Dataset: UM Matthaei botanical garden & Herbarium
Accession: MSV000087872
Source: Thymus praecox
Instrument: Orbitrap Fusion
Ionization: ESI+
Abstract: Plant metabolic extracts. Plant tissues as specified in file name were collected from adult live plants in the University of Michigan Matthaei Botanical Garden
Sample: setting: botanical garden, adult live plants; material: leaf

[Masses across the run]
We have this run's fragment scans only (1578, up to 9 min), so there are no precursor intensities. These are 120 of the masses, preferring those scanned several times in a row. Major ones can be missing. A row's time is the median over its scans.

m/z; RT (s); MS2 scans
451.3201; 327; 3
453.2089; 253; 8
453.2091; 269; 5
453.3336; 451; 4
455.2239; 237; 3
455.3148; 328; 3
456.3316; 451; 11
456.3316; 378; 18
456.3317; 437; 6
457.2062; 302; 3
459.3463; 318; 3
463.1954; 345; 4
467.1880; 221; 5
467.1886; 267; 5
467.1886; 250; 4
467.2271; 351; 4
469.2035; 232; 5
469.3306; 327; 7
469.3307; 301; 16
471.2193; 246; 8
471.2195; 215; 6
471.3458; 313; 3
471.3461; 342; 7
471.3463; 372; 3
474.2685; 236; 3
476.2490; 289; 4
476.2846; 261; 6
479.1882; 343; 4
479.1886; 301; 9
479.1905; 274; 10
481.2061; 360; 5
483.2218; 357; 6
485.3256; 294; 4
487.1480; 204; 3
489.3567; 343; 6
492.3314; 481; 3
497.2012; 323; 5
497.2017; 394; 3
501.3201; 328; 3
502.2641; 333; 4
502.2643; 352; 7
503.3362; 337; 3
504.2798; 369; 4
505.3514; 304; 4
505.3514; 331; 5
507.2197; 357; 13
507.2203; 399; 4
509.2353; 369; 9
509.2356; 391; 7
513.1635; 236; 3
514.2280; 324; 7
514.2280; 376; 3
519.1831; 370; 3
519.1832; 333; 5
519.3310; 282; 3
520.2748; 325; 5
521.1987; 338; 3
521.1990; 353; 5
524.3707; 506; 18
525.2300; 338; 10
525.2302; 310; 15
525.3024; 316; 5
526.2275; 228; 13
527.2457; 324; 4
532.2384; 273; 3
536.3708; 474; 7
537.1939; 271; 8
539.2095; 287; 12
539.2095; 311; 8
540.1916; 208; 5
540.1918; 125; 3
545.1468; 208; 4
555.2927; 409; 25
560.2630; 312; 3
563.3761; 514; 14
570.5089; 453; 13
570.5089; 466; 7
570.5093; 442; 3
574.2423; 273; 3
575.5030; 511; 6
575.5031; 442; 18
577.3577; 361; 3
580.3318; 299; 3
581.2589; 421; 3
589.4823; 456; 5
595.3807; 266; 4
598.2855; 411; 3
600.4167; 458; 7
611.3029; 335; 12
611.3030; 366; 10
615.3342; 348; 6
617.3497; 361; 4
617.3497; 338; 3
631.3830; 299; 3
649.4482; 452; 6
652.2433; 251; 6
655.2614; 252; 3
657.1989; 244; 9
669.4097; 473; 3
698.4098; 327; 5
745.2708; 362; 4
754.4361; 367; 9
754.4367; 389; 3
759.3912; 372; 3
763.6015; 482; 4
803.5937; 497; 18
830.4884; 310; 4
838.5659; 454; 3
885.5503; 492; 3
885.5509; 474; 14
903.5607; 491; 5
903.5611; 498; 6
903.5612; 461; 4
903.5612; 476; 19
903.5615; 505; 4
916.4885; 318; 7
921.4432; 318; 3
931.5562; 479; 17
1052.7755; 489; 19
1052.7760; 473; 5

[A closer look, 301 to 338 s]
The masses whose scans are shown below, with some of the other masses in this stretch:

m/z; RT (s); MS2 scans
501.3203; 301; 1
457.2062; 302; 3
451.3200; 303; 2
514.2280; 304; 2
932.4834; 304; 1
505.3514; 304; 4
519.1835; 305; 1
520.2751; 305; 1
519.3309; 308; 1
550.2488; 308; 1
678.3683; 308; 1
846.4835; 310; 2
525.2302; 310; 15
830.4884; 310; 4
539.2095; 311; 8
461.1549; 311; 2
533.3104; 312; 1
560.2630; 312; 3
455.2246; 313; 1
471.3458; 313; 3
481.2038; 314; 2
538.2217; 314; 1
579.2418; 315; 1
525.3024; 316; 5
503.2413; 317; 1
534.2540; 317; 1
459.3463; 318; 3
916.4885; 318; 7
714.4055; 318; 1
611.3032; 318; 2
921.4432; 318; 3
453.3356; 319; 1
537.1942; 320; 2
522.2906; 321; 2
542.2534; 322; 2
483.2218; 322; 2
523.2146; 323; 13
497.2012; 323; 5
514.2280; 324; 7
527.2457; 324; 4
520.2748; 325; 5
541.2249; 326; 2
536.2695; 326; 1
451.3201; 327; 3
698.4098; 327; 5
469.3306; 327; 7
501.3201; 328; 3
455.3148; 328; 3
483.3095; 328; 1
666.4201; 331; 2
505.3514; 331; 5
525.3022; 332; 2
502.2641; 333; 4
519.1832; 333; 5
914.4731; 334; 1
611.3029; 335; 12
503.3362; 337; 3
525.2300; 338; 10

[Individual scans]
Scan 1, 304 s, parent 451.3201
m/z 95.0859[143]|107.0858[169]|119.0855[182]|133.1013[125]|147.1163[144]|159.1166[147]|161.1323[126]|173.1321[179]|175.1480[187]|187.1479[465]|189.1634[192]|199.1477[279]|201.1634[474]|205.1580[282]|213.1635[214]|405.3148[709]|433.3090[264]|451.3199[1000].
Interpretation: The ion is C30H43O3+. Class: Prenol lipids.
Assigned peaks:
  95.0859 C7H11+
  107.0858 C8H11+
  119.0855 C9H11+
  133.1013 C10H13+
  147.1163 C11H15+
  159.1166 C12H15+
  161.1323 C12H17+
  173.1321 C13H17+
  175.1480 C13H19+
  187.1479 C14H19+
  189.1634 C14H21+
  199.1477 C15H19+
  201.1634 C15H21+
  213.1635 C16H21+
  405.3148 C29H41O+ (loss of CH2O2)
  451.3199 C30H43O3+ precursor

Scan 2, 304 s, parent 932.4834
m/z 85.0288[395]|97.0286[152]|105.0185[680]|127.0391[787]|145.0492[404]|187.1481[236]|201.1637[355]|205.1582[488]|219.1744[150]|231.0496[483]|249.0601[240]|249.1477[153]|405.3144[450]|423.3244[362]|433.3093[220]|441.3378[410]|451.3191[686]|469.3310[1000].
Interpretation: Likely formula C45H70O19 ([M+NH4]+, ion C45H74NO19+).
Assigned peaks:
  85.0288 C4H5O2+
  97.0286 C5H5O2+
  105.0185 C3H5O4+
  127.0391 C6H7O3+
  145.0492 C6H9O4+
  187.1481 C14H19+
  201.1637 C15H21+
  219.1744 C15H23O+
  231.0496 C9H11O7+
  441.3378 C29H45O3+
  469.3310 C30H45O4+

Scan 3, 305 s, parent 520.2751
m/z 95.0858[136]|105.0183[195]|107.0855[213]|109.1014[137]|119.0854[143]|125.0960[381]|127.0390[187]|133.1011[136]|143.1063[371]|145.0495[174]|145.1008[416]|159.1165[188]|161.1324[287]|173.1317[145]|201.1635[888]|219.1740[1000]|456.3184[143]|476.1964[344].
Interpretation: Likely formula C24H38O11 ([M+NH4]+, ion C24H42NO11+).
Assigned peaks:
  95.0858 C7H11+
  105.0183 C3H5O4+
  107.0855 C8H11+
  109.1014 C8H13+
  119.0854 C9H11+
  125.0960 C8H13O+
  127.0390 C6H7O3+
  133.1011 C10H13+
  143.1063 C8H15O2+
  145.0495 C6H9O4+
  145.1008 C11H13+
  159.1165 C12H15+
  161.1324 C12H17+
  201.1635 C15H21+
  219.1740 C15H23O+

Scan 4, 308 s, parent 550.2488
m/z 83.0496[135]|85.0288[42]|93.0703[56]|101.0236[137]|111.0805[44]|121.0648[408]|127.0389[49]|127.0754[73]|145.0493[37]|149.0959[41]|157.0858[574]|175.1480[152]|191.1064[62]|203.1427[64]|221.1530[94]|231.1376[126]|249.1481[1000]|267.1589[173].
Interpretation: Likely formula C24H36O13 ([M+NH4]+, ion C24H40NO13+).
Assigned peaks:
  83.0496 C5H7O+
  85.0288 C4H5O2+
  93.0703 C7H9+
  101.0236 C4H5O3+
  111.0805 C7H11O+
  121.0648 C8H9O+
  127.0389 C6H7O3+
  127.0754 C7H11O2+
  149.0959 C10H13O+
  157.0858 C8H13O3+
  175.1480 C13H19+
  191.1064 C12H15O2+
  203.1427 C14H19O+
  231.1376 C15H19O2+
  249.1481 C15H21O3+
  267.1589 C15H23O4+

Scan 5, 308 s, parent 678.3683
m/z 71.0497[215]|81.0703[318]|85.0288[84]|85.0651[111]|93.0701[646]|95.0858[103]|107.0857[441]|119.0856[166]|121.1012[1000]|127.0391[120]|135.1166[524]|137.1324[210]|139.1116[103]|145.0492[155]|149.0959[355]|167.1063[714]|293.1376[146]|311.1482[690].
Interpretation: Likely formula C32H52O14 ([M+NH4]+, ion C32H56NO14+).
Assigned peaks:
  71.0497 C4H7O+
  81.0703 C6H9+
  85.0288 C4H5O2+
  85.0651 C5H9O+
  93.0701 C7H9+
  95.0858 C7H11+
  107.0857 C8H11+
  119.0856 C9H11+
  121.1012 C9H13+
  127.0391 C6H7O3+
  135.1166 C10H15+
  137.1324 C10H17+
  139.1116 C9H15O+
  145.0492 C6H9O4+
  149.0959 C10H13O+
  167.1063 C10H15O2+

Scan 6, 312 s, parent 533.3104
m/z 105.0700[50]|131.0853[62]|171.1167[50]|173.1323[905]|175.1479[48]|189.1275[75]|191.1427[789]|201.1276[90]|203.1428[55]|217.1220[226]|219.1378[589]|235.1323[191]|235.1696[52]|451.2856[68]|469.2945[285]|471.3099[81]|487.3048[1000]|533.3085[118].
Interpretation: The ion is C30H45O8+.
Assigned peaks:
  105.0700 C8H9+
  131.0853 C10H11+
  171.1167 C13H15+
  173.1323 C13H17+
  175.1479 C13H19+
  189.1275 C13H17O+
  191.1427 C13H19O+
  201.1276 C14H17O+
  203.1428 C14H19O+
  217.1220 C14H17O2+
  219.1378 C14H19O2+
  235.1696 C15H23O2+
  451.2856 C29H39O4+
  469.2945 C29H41O5+ (loss of CH2O2 + H2O)
  471.3099 C29H43O5+ (loss of CH2O3)
  487.3048 C29H43O6+ (loss of CH2O2)
  533.3085 C30H45O8+ precursor

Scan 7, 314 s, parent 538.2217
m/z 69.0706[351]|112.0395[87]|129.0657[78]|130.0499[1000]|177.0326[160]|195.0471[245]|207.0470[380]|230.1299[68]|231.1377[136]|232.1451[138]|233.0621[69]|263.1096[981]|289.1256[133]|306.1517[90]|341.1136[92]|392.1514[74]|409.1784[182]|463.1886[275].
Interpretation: Likely formula C25H35N3O8S ([M+H]+, ion C25H36N3O8S+). Class: Carboxylic acids and derivatives.
Assigned peaks:
  69.0706 C5H9+
  112.0395 C5H6NO2+
  129.0657 C5H9N2O2+
  130.0499 C5H8NO3+
  195.0471 C10H11O2S+
  230.1299 C13H16N3O+
  231.1377 C15H19O2+
  232.1451 C13H18N3O+
  263.1096 C13H17N3OS+•
  289.1256 C17H21O2S+
  341.1136 C18H17N2O5+
  392.1514 C23H22NO5+
  409.1784 C23H25N2O5+

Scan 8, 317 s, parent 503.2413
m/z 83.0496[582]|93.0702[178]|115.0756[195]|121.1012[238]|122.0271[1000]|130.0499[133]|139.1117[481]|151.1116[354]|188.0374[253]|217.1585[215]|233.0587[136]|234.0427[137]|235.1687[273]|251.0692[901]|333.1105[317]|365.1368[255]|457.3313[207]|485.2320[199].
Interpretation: Mass differences fit H2O to 485.2320. Fragments with one fitting formula: 130.0499 C5H8NO3+, 121.1012 C9H13+, 115.0756 C6H11O2+, 93.0702 C7H9+, 83.0496 C5H7O+. Formula: undetermined. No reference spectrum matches.

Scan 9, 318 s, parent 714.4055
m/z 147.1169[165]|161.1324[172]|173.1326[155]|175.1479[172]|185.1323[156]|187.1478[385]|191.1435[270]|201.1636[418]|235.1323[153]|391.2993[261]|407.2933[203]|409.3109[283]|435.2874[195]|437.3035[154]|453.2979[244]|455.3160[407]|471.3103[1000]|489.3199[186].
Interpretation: Likely formula C36H56O13 ([M+NH4]+, ion C36H60NO13+).
Assigned peaks:
  147.1169 C11H15+
  161.1324 C12H17+
  173.1326 C13H17+
  175.1479 C13H19+
  185.1323 C14H17+
  187.1478 C14H19+
  191.1435 C13H19O+
  201.1636 C15H21+
  391.2993 C28H39O+
  409.3109 C28H41O2+
  455.3160 C29H43O4+
  471.3103 C29H43O5+

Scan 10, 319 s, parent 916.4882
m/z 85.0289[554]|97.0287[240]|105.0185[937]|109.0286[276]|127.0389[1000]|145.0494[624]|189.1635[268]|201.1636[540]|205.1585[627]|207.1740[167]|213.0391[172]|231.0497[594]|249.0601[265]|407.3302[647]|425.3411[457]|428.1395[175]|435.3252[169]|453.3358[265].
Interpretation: Likely formula C45H70O18 ([M+NH4]+, ion C45H74NO18+).
Assigned peaks:
  85.0289 C4H5O2+
  97.0287 C5H5O2+
  105.0185 C3H5O4+
  109.0286 C6H5O2+
  127.0389 C6H7O3+
  145.0494 C6H9O4+
  189.1635 C14H21+
  201.1636 C15H21+
  205.1585 C14H21O+
  207.1740 C14H23O+
  213.0391 C9H9O6+
  231.0497 C9H11O7+
  249.0601 C9H13O8+
  425.3411 C29H45O2+
  428.1395 C15H26NO13+
  435.3252 C30H43O2+
  453.3358 C30H45O3+

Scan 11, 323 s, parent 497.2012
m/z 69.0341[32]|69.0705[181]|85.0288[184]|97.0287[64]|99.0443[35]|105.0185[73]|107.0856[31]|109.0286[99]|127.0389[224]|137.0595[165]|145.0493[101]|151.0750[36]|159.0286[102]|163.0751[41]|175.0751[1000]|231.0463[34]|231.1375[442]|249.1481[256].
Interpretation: The ion is C24H33O11+.
Assigned peaks:
  69.0705 C5H9+
  85.0288 C4H5O2+
  97.0287 C5H5O2+
  105.0185 C3H5O4+
  109.0286 C6H5O2+
  127.0389 C6H7O3+
  137.0595 C8H9O2+
  145.0493 C6H9O4+
  159.0286 C6H7O5+
  163.0751 C10H11O2+
  175.0751 C11H11O2+

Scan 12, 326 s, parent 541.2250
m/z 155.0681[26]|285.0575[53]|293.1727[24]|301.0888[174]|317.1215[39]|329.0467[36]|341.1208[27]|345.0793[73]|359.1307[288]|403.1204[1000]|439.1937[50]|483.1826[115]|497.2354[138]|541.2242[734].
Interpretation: Likely formula C24H38O12 ([M+Na]+, ion C24H38NaO12+).

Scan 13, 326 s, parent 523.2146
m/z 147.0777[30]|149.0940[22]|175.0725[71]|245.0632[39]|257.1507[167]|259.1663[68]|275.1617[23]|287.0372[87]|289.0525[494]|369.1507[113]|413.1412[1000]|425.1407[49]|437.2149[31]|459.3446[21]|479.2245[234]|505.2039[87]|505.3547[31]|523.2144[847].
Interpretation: Likely formula C24H36O11 ([M+Na]+, ion C24H36NaO11+).
Assigned peaks:
  175.0725 C9H12NaO2+
  287.0372 C9H12NaO9+
  413.1412 C17H26NaO10+
  479.2245 C23H36NaO9+ (loss of CO2)
  505.2039 C24H34NaO10+ (loss of H2O)
  523.2144 C24H36NaO11+ precursor

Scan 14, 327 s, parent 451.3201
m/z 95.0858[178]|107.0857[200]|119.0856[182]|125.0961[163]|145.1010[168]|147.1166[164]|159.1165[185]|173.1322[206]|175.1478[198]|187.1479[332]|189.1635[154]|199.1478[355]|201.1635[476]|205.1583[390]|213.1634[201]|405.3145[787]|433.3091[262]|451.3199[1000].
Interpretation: The ion is C30H43O3+. Class: Prenol lipids.
Assigned peaks:
  95.0858 C7H11+
  107.0857 C8H11+
  119.0856 C9H11+
  125.0961 C8H13O+
  145.1010 C11H13+
  147.1166 C11H15+
  159.1165 C12H15+
  173.1322 C13H17+
  175.1478 C13H19+
  187.1479 C14H19+
  189.1635 C14H21+
  199.1478 C15H19+
  201.1635 C15H21+
  205.1583 C14H21O+
  213.1634 C16H21+
  451.3199 C30H43O3+ precursor

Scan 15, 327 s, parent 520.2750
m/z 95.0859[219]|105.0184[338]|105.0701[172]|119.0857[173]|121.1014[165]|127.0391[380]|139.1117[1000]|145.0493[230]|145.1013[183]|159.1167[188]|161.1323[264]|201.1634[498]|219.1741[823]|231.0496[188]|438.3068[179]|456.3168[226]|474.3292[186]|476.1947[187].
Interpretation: Likely formula C24H38O11 ([M+NH4]+, ion C24H42NO11+).
Assigned peaks:
  95.0859 C7H11+
  105.0184 C3H5O4+
  105.0701 C8H9+
  119.0857 C9H11+
  121.1014 C9H13+
  127.0391 C6H7O3+
  139.1117 C9H15O+
  145.0493 C6H9O4+
  145.1013 C11H13+
  159.1167 C12H15+
  161.1323 C12H17+
  201.1634 C15H21+
  219.1741 C15H23O+
  231.0496 C9H11O7+

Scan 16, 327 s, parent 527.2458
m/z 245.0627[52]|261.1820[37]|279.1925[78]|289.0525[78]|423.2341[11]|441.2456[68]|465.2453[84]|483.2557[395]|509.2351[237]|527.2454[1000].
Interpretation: Likely formula C24H40O11 ([M+Na]+, ion C24H40NaO11+).
Assigned peaks:
  441.2456 C21H38NaO8+ (loss of C3H2O3)
  465.2453 C23H38NaO8+ (loss of CH2O3)
  483.2557 C23H40NaO9+ (loss of CO2)
  509.2351 C24H38NaO10+ (loss of H2O)
  527.2454 C24H40NaO11+ precursor

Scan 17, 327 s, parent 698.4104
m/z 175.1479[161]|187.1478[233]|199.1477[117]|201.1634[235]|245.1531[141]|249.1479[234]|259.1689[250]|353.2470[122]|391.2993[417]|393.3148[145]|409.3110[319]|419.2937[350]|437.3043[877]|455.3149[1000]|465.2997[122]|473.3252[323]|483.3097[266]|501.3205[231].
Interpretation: Likely formula C36H56O12 ([M+NH4]+, ion C36H60NO12+). Class: Prenol lipids.
Assigned peaks:
  175.1479 C13H19+
  187.1478 C14H19+
  199.1477 C15H19+
  201.1634 C15H21+
  259.1689 C17H23O2+
  353.2470 C24H33O2+
  393.3148 C28H41O+
  409.3110 C28H41O2+
  455.3149 C29H43O4+
  501.3205 C30H45O6+
Ranked candidates for C36H56O12 [M+NH4]+:
  Suavissimoside R1, CC1CCC2(C(=O)OC3OC(CO)C(O)C(O)C3O)CCC3(C)C(=CCC4C5(C)CC(O)C(O)C(C)(C(=O)O)C5CCC43C)C2C1(C)O (9%)
  CC1(C)CCC2(C(=O)OC3OC(CO)C(O)C(O)C3O)CCC3(C)C(=CCC4C5(C)CC(O)C(O)C(C)(OC=O)C5CCC43C)C2C1O (4%)
  something else (87%)

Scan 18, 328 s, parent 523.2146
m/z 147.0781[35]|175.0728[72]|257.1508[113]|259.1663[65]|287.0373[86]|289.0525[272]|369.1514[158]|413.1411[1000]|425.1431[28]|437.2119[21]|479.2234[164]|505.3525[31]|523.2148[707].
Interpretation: Likely formula C24H36O11 ([M+Na]+, ion C24H36NaO11+).

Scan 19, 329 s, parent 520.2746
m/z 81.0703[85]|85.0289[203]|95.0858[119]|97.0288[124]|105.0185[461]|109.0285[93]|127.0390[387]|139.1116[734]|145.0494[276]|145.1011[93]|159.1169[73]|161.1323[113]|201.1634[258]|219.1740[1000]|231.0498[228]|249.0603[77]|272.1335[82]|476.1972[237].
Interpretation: Likely formula C24H38O11 ([M+NH4]+, ion C24H42NO11+).
Assigned peaks:
  81.0703 C6H9+
  85.0289 C4H5O2+
  95.0858 C7H11+
  97.0288 C5H5O2+
  105.0185 C3H5O4+
  109.0285 C6H5O2+
  127.0390 C6H7O3+
  139.1116 C9H15O+
  145.0494 C6H9O4+
  145.1011 C11H13+
  159.1169 C12H15+
  161.1323 C12H17+
  201.1634 C15H21+
  219.1740 C15H23O+
  231.0498 C9H11O7+
  249.0603 C9H13O8+

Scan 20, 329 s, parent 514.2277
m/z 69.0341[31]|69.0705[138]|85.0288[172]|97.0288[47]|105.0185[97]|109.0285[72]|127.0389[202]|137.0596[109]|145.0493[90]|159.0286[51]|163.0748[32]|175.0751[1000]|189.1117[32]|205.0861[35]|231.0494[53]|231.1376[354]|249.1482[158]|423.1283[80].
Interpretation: Likely formula C24H32O11 ([M+NH4]+, ion C24H36NO11+).
Assigned peaks:
  69.0705 C5H9+
  85.0288 C4H5O2+
  97.0288 C5H5O2+
  105.0185 C3H5O4+
  109.0285 C6H5O2+
  127.0389 C6H7O3+
  137.0596 C8H9O2+
  145.0493 C6H9O4+
  159.0286 C6H7O5+
  175.0751 C11H11O2+
  231.1376 C15H19O2+
  249.1482 C15H21O3+

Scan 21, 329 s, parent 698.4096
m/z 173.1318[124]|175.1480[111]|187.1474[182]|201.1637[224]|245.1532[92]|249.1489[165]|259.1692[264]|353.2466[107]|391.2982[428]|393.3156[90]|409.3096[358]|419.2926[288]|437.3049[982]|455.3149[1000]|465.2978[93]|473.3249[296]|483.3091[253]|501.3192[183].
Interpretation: Level 2: Suavissimoside R1 | C36H56O12 | [M+NH4]+ | CC1CCC2(C(=O)OC3OC(CO)C(O)C(O)C3O)CCC3(C)C(=CCC4C5(C)CC(O)C(O)C(C)(C(=O)O)C5CCC43C)C2C1(C)O A positional isomer or stereoisomer could give the same spectrum. (Prenol lipids).
Assigned peaks:
  175.1480 C13H19+
  201.1637 C15H21+
  249.1489 C15H21O3+
  259.1692 C17H23O2+
  393.3156 C28H41O+
  409.3096 C28H41O2+
  455.3149 C29H43O4+

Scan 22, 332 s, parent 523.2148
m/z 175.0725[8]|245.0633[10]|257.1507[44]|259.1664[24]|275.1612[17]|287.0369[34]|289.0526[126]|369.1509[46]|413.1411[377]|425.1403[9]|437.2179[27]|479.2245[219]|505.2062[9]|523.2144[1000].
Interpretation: Likely formula C24H36O11 ([M+Na]+, ion C24H36NaO11+).

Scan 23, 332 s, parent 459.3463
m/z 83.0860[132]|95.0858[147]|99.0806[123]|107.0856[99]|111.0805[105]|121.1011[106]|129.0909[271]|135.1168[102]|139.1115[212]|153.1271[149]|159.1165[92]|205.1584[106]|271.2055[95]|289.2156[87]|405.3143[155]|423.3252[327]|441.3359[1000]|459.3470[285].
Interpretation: The ion is C29H47O4+.
Assigned peaks:
  83.0860 C6H11+
  95.0858 C7H11+
  99.0806 C6H11O+
  107.0856 C8H11+
  111.0805 C7H11O+
  121.1011 C9H13+
  129.0909 C7H13O2+
  135.1168 C10H15+
  139.1115 C9H15O+
  153.1271 C10H17O+
  159.1165 C12H15+
  205.1584 C14H21O+
  271.2055 C19H27O+
  423.3252 C29H43O2+ (loss of 2 H2O)
  441.3359 C29H45O3+ (loss of H2O)
  459.3470 C29H47O4+ precursor

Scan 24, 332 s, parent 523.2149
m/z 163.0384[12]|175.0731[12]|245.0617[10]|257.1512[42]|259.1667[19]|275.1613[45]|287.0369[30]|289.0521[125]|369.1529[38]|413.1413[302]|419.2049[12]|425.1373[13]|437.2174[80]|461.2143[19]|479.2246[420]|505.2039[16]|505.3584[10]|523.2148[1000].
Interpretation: Likely formula C24H36O11 ([M+Na]+, ion C24H36NaO11+).
Assigned peaks:
  257.1512 C15H22NaO2+
  259.1667 C15H24NaO2+
  369.1529 C16H26NaO8+
  413.1413 C17H26NaO10+
  461.2143 C23H34NaO8+ (loss of CH2O3)
  479.2246 C23H36NaO9+ (loss of CO2)
  523.2148 C24H36NaO11+ precursor

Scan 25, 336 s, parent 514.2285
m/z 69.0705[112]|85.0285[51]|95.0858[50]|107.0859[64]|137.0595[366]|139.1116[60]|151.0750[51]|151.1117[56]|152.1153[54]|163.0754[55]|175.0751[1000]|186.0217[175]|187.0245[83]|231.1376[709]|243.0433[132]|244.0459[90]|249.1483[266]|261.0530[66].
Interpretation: Likely formula C24H32O11 ([M+NH4]+, ion C24H36NO11+).
Assigned peaks:
  69.0705 C5H9+
  85.0285 C4H5O2+
  95.0858 C7H11+
  107.0859 C8H11+
  137.0595 C8H9O2+
  139.1116 C9H15O+
  151.0750 C9H11O2+
  151.1117 C10H15O+
  163.0754 C10H11O2+
  175.0751 C11H11O2+
  231.1376 C15H19O2+
  244.0459 C9H10NO7+
  249.1483 C15H21O3+

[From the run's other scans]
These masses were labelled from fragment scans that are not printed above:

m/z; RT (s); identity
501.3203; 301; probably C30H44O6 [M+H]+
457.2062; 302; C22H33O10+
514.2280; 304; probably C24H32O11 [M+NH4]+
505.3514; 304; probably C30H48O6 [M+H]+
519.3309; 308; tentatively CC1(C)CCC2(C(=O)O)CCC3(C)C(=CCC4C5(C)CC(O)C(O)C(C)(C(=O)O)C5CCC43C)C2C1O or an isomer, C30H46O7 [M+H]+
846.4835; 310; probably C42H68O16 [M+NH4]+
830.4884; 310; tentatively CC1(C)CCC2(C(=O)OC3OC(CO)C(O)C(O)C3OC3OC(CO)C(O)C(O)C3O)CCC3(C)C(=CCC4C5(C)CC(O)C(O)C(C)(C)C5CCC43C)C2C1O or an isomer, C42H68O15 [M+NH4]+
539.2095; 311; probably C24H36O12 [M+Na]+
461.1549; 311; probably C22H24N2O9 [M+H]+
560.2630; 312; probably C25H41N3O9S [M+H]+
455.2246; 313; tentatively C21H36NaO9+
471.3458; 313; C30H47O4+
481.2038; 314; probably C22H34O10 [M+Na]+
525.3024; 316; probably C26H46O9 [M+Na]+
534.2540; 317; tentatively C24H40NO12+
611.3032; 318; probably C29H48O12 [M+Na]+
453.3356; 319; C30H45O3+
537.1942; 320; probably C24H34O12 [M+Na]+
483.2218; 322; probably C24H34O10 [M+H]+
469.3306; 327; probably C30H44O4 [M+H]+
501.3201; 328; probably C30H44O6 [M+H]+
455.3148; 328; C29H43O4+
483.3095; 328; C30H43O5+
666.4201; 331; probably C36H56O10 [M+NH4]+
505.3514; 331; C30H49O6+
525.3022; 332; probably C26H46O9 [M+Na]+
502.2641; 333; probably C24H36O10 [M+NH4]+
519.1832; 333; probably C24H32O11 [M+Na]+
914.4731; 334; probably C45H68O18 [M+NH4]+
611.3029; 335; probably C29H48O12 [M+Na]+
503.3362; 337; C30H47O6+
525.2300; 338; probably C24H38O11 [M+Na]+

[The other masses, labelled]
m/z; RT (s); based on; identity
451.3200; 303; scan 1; C30H43O3+
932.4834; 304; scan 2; probably C45H70O19 [M+NH4]+
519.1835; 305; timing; probably [M+Na]+ of the molecule that gives 514.2280 (C24H32O11)
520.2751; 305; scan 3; probably C24H38O11 [M+NH4]+
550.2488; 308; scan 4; probably C24H36O13 [M+NH4]+
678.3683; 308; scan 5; probably C32H52O14 [M+NH4]+
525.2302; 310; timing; probably [M+Na]+ of the molecule that gives 520.2751 (C24H38O11)
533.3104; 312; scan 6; C30H45O8+
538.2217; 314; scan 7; probably C25H35N3O8S [M+H]+
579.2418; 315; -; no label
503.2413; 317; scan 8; no label
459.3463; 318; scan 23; C29H47O4+
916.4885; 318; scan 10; probably C45H70O18 [M+NH4]+
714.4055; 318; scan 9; probably C36H56O13 [M+NH4]+
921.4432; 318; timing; probably [M+Na]+ of the molecule that gives 916.4885 (C45H70O18)
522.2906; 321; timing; probably [M+NH4]+ of the molecule that gives 527.2457 (C24H40O11)
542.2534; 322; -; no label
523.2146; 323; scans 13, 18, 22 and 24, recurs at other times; probably C24H36O11 [M+Na]+ (perhaps background, or a peak's tail)
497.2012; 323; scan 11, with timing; probably [M+H]+ of the molecule that gives 514.2280 (C24H32O11)
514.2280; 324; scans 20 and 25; probably C24H32O11 [M+NH4]+
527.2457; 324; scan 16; probably C24H40O11 [M+Na]+
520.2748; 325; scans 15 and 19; probably C24H38O11 [M+NH4]+
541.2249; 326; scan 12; probably C24H38O12 [M+Na]+
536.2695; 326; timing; probably [M+NH4]+ of the molecule that gives 541.2249 (C24H38O12)
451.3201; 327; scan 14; C30H43O3+
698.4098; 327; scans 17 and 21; putatively Suavissimoside R1 or an isomer, C36H56O12 [M+NH4]+

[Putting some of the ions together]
- At 304 s, 2 masses probably come from one molecule, C24H32O11: 514.2280 [M+NH4]+ and 519.1835 [M+Na]+.
- At 305 s, 2 masses probably come from one molecule, C24H38O11: 520.2751 [M+NH4]+ and 525.2302 [M+Na]+.
- At 318 s, 2 masses probably come from one molecule, C45H70O18: 916.4885 [M+NH4]+ and 921.4432 [M+Na]+.
- At 324 s, 2 masses probably come from one molecule, C24H32O11: 514.2280 [M+NH4]+ and 497.2012 [M+H]+.
- At 324 s, 2 masses probably come from one molecule, C24H40O11: 527.2457 [M+Na]+ and 522.2906 [M+NH4]+.
- At 326 s, 2 masses probably come from one molecule, C24H38O12: 541.2249 [M+Na]+ and 536.2695 [M+NH4]+.